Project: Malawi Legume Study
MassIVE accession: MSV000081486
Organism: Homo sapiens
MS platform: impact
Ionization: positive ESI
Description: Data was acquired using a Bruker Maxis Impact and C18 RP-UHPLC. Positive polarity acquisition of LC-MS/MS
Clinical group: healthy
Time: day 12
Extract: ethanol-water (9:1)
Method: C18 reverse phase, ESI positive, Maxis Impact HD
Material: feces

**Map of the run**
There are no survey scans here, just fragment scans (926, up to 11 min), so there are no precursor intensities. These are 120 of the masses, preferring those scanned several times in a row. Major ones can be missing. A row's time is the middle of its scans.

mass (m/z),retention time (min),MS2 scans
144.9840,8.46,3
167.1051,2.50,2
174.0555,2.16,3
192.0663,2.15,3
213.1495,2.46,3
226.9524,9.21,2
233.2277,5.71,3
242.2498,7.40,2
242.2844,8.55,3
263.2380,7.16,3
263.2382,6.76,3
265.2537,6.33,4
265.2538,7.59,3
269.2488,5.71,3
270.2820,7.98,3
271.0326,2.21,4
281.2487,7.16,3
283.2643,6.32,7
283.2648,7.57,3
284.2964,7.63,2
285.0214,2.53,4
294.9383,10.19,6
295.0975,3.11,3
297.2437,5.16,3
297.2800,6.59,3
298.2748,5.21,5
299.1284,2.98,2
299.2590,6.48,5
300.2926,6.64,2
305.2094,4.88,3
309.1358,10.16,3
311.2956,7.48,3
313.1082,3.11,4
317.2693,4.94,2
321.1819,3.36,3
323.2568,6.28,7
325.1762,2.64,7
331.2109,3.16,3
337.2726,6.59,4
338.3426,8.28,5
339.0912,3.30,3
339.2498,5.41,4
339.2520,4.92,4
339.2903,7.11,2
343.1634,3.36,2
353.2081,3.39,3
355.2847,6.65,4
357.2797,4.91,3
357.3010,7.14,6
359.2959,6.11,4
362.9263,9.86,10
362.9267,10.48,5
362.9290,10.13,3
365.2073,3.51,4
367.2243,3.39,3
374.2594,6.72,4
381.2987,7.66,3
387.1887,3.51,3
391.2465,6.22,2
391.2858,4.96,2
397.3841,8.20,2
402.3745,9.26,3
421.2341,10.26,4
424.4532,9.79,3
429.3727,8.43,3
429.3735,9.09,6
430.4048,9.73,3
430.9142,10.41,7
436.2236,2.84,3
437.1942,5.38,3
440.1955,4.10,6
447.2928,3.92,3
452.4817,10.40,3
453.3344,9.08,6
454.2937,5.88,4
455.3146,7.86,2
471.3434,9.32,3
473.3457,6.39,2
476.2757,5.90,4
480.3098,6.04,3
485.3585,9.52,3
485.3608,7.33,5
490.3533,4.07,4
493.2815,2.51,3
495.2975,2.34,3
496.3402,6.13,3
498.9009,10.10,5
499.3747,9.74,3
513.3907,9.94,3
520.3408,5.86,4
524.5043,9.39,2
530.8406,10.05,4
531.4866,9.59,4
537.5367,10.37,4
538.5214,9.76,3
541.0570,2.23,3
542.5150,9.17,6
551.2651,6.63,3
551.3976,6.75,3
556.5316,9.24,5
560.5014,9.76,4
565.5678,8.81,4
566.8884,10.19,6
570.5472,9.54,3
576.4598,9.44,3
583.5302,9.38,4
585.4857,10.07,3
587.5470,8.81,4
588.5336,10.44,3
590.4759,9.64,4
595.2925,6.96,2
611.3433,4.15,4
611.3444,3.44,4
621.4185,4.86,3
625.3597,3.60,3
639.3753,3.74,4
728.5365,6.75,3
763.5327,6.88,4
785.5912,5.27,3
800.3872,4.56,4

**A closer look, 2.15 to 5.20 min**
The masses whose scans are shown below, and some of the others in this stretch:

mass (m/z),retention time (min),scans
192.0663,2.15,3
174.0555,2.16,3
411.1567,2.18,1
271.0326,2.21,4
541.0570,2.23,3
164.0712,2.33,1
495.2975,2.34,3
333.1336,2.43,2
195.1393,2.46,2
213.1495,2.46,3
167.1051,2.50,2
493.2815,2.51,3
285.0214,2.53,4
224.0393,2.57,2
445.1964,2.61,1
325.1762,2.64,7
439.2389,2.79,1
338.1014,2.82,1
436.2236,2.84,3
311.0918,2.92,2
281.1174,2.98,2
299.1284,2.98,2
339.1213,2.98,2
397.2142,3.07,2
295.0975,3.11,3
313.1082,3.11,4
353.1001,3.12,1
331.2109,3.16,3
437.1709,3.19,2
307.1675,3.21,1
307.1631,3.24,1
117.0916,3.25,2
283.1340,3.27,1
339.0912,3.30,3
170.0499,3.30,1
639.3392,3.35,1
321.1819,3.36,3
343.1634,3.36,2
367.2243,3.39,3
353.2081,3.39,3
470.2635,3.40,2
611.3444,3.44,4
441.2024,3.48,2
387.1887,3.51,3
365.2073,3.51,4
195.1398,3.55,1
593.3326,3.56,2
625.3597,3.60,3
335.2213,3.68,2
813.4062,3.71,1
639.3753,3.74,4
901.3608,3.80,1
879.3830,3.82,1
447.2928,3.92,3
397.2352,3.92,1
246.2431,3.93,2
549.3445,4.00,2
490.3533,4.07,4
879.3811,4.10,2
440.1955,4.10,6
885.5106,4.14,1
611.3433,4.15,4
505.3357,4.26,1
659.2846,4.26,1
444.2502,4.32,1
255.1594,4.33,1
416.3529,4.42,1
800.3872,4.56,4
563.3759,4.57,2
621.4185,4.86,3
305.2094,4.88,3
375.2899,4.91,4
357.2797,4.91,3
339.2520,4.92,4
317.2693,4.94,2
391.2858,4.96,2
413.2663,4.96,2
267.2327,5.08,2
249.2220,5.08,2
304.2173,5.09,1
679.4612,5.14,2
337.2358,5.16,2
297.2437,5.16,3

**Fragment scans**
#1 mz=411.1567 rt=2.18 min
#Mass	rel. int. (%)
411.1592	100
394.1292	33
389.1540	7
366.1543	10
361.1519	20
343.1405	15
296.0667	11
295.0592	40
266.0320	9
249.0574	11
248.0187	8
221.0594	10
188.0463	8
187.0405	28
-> Ion formula probably C22H23N2O6+.

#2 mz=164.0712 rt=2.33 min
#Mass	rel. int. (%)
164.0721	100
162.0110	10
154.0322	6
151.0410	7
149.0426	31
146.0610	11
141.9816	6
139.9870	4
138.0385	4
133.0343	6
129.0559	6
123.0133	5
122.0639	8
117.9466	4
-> Ion formula probably C9H10NO2+.

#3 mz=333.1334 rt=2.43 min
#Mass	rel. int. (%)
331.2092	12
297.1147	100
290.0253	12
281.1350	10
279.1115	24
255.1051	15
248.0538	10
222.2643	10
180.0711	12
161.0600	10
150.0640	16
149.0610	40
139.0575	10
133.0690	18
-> Ion formula probably C18H21O6+.

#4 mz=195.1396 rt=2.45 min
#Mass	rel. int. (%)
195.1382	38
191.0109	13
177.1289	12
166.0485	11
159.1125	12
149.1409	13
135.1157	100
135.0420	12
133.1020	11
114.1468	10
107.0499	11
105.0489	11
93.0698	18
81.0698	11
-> Ion formula probably C12H19O2+.

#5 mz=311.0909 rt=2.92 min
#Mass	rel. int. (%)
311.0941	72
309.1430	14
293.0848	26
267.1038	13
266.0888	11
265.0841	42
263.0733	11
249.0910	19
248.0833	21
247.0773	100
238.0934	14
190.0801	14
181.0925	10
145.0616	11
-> The ion is C18H15O5+.

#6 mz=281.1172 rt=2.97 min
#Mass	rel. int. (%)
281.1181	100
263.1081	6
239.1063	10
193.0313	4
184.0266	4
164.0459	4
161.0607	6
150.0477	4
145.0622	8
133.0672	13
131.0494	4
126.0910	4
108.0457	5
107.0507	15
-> The ion is C18H17O3+.

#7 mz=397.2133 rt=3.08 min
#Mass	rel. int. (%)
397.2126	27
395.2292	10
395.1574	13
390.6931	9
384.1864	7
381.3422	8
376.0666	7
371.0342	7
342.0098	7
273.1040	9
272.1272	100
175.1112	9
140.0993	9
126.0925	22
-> Ion formula probably C23H29N2O4+. A better scan would help confirm this.

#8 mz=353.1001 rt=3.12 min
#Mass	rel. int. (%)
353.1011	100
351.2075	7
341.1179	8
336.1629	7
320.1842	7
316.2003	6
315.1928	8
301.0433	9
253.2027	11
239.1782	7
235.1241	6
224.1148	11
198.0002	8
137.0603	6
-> Ion formula probably C18H18NaO6+. Another ion of the same compound would help confirm this.

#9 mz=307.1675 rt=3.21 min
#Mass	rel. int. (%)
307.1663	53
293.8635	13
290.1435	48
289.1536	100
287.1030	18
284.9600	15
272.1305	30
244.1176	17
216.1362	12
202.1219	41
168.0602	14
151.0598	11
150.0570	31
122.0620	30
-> Ion formula probably C16H23N2O4+. A better scan would help confirm this.

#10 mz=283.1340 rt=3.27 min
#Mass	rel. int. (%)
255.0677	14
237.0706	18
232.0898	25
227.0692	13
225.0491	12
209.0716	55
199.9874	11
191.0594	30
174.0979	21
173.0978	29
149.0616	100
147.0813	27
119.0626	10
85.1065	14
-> C18H19O3+; most likely C18H18O3 as [M+H]+. No structure assigned.

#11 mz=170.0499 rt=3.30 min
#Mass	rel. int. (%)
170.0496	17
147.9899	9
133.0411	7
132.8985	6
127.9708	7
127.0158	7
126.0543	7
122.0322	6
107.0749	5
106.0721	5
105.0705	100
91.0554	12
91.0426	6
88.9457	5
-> By mass alone: 105.0705 C8H9+, 91.0554 C7H7+.

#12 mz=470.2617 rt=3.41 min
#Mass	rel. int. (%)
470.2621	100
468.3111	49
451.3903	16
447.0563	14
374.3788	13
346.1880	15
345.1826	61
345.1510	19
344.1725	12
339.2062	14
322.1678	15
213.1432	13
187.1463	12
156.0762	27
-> No annotation.

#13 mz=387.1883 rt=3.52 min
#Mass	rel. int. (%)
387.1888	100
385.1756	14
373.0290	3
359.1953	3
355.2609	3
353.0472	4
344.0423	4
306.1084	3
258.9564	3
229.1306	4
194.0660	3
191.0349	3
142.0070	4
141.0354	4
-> Ion formula probably C19H28N2NaO5+. Another ion of the same compound would help confirm this.

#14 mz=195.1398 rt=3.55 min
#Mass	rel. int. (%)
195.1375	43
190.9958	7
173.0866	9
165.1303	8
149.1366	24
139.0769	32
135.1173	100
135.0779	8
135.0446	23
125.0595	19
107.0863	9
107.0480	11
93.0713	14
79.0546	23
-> C12H19O2+; most likely C12H18O2 as [M+H]+. No structure assigned. A better scan would help confirm this.
Chance of each structure:
- 0.06 C=C(C)C1CC=C(C)C(OC(C)=O)C1 as [M+H]+
- 0.06 6-pentyl-8-oxabicyclo[3.2.1]oct-6-en-3-one, CCCCCC1=CC2CC(=O)CC1O2 as [M+H]+
- 0.04 Dihydrojasmonic Acid, CCCCCC1C(=O)CCC1CC(=O)O as [M+H-H2O]+
- 0.84 not listed
Assigned peaks:
- 79.0546 C6H7+
- 93.0713 C7H9+
- 107.0863 C8H11+
- 125.0595 C7H9O2+
- 135.1173 C10H15+
- 139.0769 C8H11O2+
- 195.1375 precursor

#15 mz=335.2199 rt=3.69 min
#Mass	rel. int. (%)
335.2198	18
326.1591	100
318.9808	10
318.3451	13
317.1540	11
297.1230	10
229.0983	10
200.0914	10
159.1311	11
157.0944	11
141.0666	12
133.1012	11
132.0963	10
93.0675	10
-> Ion formula probably C20H31O4+. A better scan would help confirm this. Much of the strong signal is not assigned to this ion.

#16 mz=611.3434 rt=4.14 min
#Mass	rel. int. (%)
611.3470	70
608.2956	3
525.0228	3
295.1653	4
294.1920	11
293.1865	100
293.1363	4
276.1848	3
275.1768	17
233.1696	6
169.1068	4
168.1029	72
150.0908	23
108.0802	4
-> C33H47N4O7+; most likely C33H46N4O7 as [M+H]+. No structure assigned. A better scan would help confirm this.
Assigned peaks:
- 150.0908 C7H10N4+•
- 168.1029 C9H14NO2+
- 275.1768 C16H23N2O2+
- 293.1363 C11H21N2O7+
- 293.1865 C16H25N2O3+
- 295.1653 C15H23N2O4+
- 611.3470 precursor

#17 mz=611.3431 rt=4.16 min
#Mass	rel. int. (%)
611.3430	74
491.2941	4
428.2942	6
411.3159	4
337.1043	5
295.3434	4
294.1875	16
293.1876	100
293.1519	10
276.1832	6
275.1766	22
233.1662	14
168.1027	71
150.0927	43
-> C33H47N4O7+; most likely C33H46N4O7 as [M+H]+. No structure assigned. A better scan would help confirm this.
Assigned peaks:
- 150.0927 C9H12NO+
- 168.1027 C9H14NO2+
- 233.1662 C14H21N2O+
- 275.1766 C16H23N2O2+
- 276.1832 C13H26NO5+
- 293.1519 C15H21N2O4+
- 293.1876 C16H25N2O3+
- 294.1875 C20H24NO+
- 337.1043 C15H17N2O7+
- 491.2941 C30H39N2O4+
- 611.3430 precursor

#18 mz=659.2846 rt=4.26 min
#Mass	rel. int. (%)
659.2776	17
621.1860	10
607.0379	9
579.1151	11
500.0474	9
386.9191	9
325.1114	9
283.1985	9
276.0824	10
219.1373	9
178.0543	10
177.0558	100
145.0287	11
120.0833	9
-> Ion formula probably C36H44NaO10+.
Assigned peaks:
- 145.0287 C9H5O2+
- 177.0558 C10H9O3+
- 219.1373 C12H20NaO2+
- 325.1114 C10H22NaO10+

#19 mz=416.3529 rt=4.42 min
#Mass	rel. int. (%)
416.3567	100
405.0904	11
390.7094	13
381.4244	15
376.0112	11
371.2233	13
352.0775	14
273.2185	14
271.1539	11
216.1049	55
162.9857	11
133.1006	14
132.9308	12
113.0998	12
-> Ion formula probably C27H46NO2+.

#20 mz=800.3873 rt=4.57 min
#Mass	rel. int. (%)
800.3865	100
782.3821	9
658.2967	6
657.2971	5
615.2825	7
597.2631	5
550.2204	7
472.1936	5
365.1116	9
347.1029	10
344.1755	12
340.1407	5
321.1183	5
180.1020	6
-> Losses from the precursor: H2O to 782.3821.

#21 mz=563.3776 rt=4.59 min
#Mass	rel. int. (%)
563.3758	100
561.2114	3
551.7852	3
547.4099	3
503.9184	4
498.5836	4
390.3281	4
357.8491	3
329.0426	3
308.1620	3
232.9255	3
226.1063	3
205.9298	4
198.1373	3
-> Ion formula probably C27H56NaO10+. Another ion of the same compound would help confirm this.

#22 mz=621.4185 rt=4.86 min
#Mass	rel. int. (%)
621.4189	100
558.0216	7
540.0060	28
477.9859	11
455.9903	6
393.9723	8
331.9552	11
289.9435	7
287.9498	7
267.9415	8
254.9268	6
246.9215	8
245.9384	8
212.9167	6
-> The ion is C30H62NaO11+. Another ion of the same compound would help confirm this.

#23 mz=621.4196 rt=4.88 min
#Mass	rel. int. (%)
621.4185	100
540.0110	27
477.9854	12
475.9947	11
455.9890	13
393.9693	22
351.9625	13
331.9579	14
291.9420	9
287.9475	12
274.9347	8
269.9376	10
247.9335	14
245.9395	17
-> Ion formula probably C30H62NaO11+. Another ion of the same compound would help confirm this. Much of the strong signal is not assigned to this ion.

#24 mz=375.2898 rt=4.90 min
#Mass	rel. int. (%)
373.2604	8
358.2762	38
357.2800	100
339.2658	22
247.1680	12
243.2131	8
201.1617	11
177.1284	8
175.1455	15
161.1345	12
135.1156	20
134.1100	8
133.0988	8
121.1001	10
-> The ion is C24H39O3+.

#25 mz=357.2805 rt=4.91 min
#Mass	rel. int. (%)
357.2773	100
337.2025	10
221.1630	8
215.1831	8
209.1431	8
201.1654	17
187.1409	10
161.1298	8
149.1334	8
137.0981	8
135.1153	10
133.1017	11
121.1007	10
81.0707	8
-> By mass alone: 149.1334 C11H17+, 133.1017 C10H13+, 81.0707 C6H9+.

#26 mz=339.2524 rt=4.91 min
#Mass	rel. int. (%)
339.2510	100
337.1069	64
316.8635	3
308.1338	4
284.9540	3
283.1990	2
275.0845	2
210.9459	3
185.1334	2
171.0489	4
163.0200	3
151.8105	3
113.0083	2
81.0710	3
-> Ion formula probably C18H36NaO4+. A better scan would help confirm this.

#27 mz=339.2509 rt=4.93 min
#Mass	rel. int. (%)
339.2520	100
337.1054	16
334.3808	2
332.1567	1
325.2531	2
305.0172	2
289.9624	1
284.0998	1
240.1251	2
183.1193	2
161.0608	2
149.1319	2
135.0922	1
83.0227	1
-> Ion formula probably C18H36NaO4+. A better scan would help confirm this.

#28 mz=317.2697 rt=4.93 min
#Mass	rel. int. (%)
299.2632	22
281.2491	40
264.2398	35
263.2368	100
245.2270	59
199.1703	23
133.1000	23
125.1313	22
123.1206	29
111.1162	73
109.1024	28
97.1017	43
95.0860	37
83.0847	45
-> The ion is C18H37O4+. A better scan would help confirm this.

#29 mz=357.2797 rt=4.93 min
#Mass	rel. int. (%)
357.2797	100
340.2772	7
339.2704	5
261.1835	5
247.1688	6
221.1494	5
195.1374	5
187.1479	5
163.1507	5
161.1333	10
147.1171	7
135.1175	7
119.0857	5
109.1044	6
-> The ion is C24H37O2+.

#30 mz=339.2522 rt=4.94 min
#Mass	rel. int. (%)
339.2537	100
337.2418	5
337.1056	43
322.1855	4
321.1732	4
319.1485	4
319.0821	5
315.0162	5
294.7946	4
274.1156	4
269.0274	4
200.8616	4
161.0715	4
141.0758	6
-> Ion formula probably C18H36NaO4+. A better scan would help confirm this.

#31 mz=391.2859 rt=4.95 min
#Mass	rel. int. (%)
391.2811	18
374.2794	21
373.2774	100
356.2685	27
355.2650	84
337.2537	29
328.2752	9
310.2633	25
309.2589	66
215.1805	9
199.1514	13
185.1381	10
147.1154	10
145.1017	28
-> [M+H]+ of C24H38O4; best candidate, uncertain: 12-Ketolithocholic acid, CC(CCC(=O)O)C1CCC2C3CCC4CC(O)CCC4(C)C3CC(=O)C12C. Class: Steroids and steroid derivatives.
Chance of each structure for C24H38O4 [M+H]+:
- 0.58 12-Ketolithocholic acid, CC(CCC(=O)O)C1CCC2C3CCC4CC(O)CCC4(C)C3CC(=O)C12C
- 0.07 CC(CCC(=O)O)C1CCC2C3CCC4CCCCC4(C)C3C(=O)C(O)C12C
- 0.04 3beta-Hydroxy-11-oxo-5beta-cholan-24-oic Acid, CC(CCC(=O)O)C1CCC2C3CCC4CC(O)CCC4(C)C3C(=O)CC12C
- 0.04 3a,7k-chenodeoxy-cholic-acid, CC(CCC(=O)O)C1CCC2C3C(=O)CC4CC(O)CCC4(C)C3CCC12C
- 0.04 7beta-Hydroxy-12-oxo-5beta-cholan-24-oic Acid, CC(CCC(=O)O)C1CCC2C3C(O)CC4CCCCC4(C)C3CC(=O)C12C
- 0.23 not listed
Assigned peaks:
- 145.1017 C11H13+
- 215.1805 C16H23+
- 309.2589 C23H33+
- 337.2537 C24H33O+
- 355.2650 C24H35O2+
- 373.2774 C24H37O3+

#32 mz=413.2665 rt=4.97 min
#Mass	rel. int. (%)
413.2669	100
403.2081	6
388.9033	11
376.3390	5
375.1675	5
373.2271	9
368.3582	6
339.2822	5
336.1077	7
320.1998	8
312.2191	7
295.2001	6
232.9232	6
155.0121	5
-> Comes out with scan 31, and the two masses fit one molecule, C24H38O4, as [M+H]+ there and [M+Na]+ here. The ion is then C24H38NaO4+.

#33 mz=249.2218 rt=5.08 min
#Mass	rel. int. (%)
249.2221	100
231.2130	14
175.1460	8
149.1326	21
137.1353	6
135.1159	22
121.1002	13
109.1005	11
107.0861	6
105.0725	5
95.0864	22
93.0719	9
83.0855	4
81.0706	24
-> The ion is C17H29O+. A better scan would help confirm this.
Chance of each structure for C17H28O [M+H]+:
- 0.05 heptadeca-1,9,11,14-tetraen-8-ol, C=CCCCCCC(O)C=CC=CCC=CCC
- 0.04 CC1(C)CCCC2(C)C3CC=CC(O)C3CCC12
- 0.03 CC1(C)CCCC2(C)C(C=CCO)C3CCC2C31
- 0.88 not listed
Assigned peaks:
- 81.0706 C6H9+
- 83.0855 C6H11+
- 95.0864 C7H11+
- 107.0861 C8H11+
- 149.1326 C11H17+
- 231.2130 C17H27+
- 249.2221 precursor

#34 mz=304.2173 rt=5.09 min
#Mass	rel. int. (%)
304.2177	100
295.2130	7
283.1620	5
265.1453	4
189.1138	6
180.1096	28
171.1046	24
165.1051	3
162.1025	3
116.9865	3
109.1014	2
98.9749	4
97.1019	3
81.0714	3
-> By mass alone: 109.1014 C8H13+, 97.1019 C7H13+.

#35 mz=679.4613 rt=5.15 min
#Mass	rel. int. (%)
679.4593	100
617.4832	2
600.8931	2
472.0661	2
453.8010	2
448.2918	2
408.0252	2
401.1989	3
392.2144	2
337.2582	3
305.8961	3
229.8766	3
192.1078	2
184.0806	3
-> Ion formula probably C33H68NaO12+. Another ion of the same compound would help confirm this.

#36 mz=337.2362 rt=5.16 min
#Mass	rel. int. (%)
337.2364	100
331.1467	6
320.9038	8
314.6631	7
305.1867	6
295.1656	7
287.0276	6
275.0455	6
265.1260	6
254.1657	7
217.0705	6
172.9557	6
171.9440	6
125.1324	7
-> Ion formula probably C20H33O4+. A better scan would help confirm this.

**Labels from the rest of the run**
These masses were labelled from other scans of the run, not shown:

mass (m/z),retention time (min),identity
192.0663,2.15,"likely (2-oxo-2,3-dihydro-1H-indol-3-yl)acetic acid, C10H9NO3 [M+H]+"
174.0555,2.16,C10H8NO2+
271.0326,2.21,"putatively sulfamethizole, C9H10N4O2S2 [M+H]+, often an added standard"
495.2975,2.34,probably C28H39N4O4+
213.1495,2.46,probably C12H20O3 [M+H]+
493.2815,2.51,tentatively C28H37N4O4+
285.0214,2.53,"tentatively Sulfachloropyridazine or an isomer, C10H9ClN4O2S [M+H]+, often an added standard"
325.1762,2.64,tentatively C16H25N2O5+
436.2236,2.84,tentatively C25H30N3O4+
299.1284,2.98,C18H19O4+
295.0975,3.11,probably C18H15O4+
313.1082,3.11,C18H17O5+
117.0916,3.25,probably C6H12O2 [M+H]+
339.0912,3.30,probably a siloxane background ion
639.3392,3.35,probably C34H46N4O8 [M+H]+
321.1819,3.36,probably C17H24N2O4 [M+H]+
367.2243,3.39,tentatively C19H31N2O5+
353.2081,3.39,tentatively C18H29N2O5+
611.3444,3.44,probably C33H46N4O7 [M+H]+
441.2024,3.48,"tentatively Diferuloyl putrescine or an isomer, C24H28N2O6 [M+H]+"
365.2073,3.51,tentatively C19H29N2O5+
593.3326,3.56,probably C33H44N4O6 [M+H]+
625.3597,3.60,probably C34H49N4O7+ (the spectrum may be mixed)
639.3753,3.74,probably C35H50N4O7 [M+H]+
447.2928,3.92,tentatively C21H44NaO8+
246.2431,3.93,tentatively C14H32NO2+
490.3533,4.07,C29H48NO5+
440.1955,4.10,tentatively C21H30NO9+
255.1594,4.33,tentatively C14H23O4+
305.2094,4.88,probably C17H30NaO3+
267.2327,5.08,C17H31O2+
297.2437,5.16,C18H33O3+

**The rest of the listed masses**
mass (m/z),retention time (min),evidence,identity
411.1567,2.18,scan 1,tentatively C22H23N2O6+
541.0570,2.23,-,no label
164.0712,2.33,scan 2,tentatively C9H10NO2+
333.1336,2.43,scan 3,tentatively C18H21O6+
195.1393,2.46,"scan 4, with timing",probably [M+H-H2O]+ of the molecule that gives 213.1495 (C12H20O3)
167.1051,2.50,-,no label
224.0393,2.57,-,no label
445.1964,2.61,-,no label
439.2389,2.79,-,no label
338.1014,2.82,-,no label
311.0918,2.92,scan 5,probably C18H15O5+
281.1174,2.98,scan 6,probably C18H17O3+
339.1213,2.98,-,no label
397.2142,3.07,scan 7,tentatively C23H29N2O4+
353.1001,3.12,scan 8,tentatively C18H18NaO6+
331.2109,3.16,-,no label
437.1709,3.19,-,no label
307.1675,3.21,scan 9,tentatively C16H23N2O4+
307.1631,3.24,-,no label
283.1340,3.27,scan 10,probably C18H18O3 [M+H]+
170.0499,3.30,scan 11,no label
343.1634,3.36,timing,probably [M+Na]+ of the molecule that gives 321.1819 (C17H24N2O4)
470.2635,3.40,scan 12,no label
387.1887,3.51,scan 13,tentatively C19H28N2NaO5+
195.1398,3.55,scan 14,probably C12H18O2 [M+H]+
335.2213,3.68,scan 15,tentatively C20H31O4+ (the spectrum may be mixed)
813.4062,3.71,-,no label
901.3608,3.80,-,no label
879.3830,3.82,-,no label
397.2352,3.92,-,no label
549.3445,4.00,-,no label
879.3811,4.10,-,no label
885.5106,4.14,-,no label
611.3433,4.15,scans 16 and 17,probably C33H46N4O7 [M+H]+
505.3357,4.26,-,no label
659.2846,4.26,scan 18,tentatively C36H44NaO10+
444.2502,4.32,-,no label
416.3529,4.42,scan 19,tentatively C27H46NO2+
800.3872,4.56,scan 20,no label
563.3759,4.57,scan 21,tentatively C27H56NaO10+
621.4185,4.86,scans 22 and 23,probably C30H62NaO11+
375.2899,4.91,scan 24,probably C24H39O3+
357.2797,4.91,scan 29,probably C24H37O2+
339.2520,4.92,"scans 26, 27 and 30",tentatively C18H36NaO4+
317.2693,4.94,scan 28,probably C18H37O4+
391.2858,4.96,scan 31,"tentatively 12-Ketolithocholic acid, C24H38O4 [M+H]+"
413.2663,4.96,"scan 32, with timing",probably [M+Na]+ of the molecule that gives 391.2858 (tentatively 12-Ketolithocholic acid)
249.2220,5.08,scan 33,probably C17H29O+
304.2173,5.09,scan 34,no label
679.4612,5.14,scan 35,tentatively C33H68NaO12+
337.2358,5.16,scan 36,tentatively C20H33O4+

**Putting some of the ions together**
- At 2.46 min, 2 masses probably come from one molecule, C12H20O3: 213.1495 [M+H]+ and 195.1393 [M+H-H2O]+.
- At 3.36 min, 2 masses probably come from one molecule, C17H24N2O4: 321.1819 [M+H]+ and 343.1634 [M+Na]+.
- At 4.96 min, 2 masses probably come from one molecule, tentatively 12-Ketolithocholic acid (C24H38O4): 391.2858 [M+H]+ and 413.2663 [M+Na]+.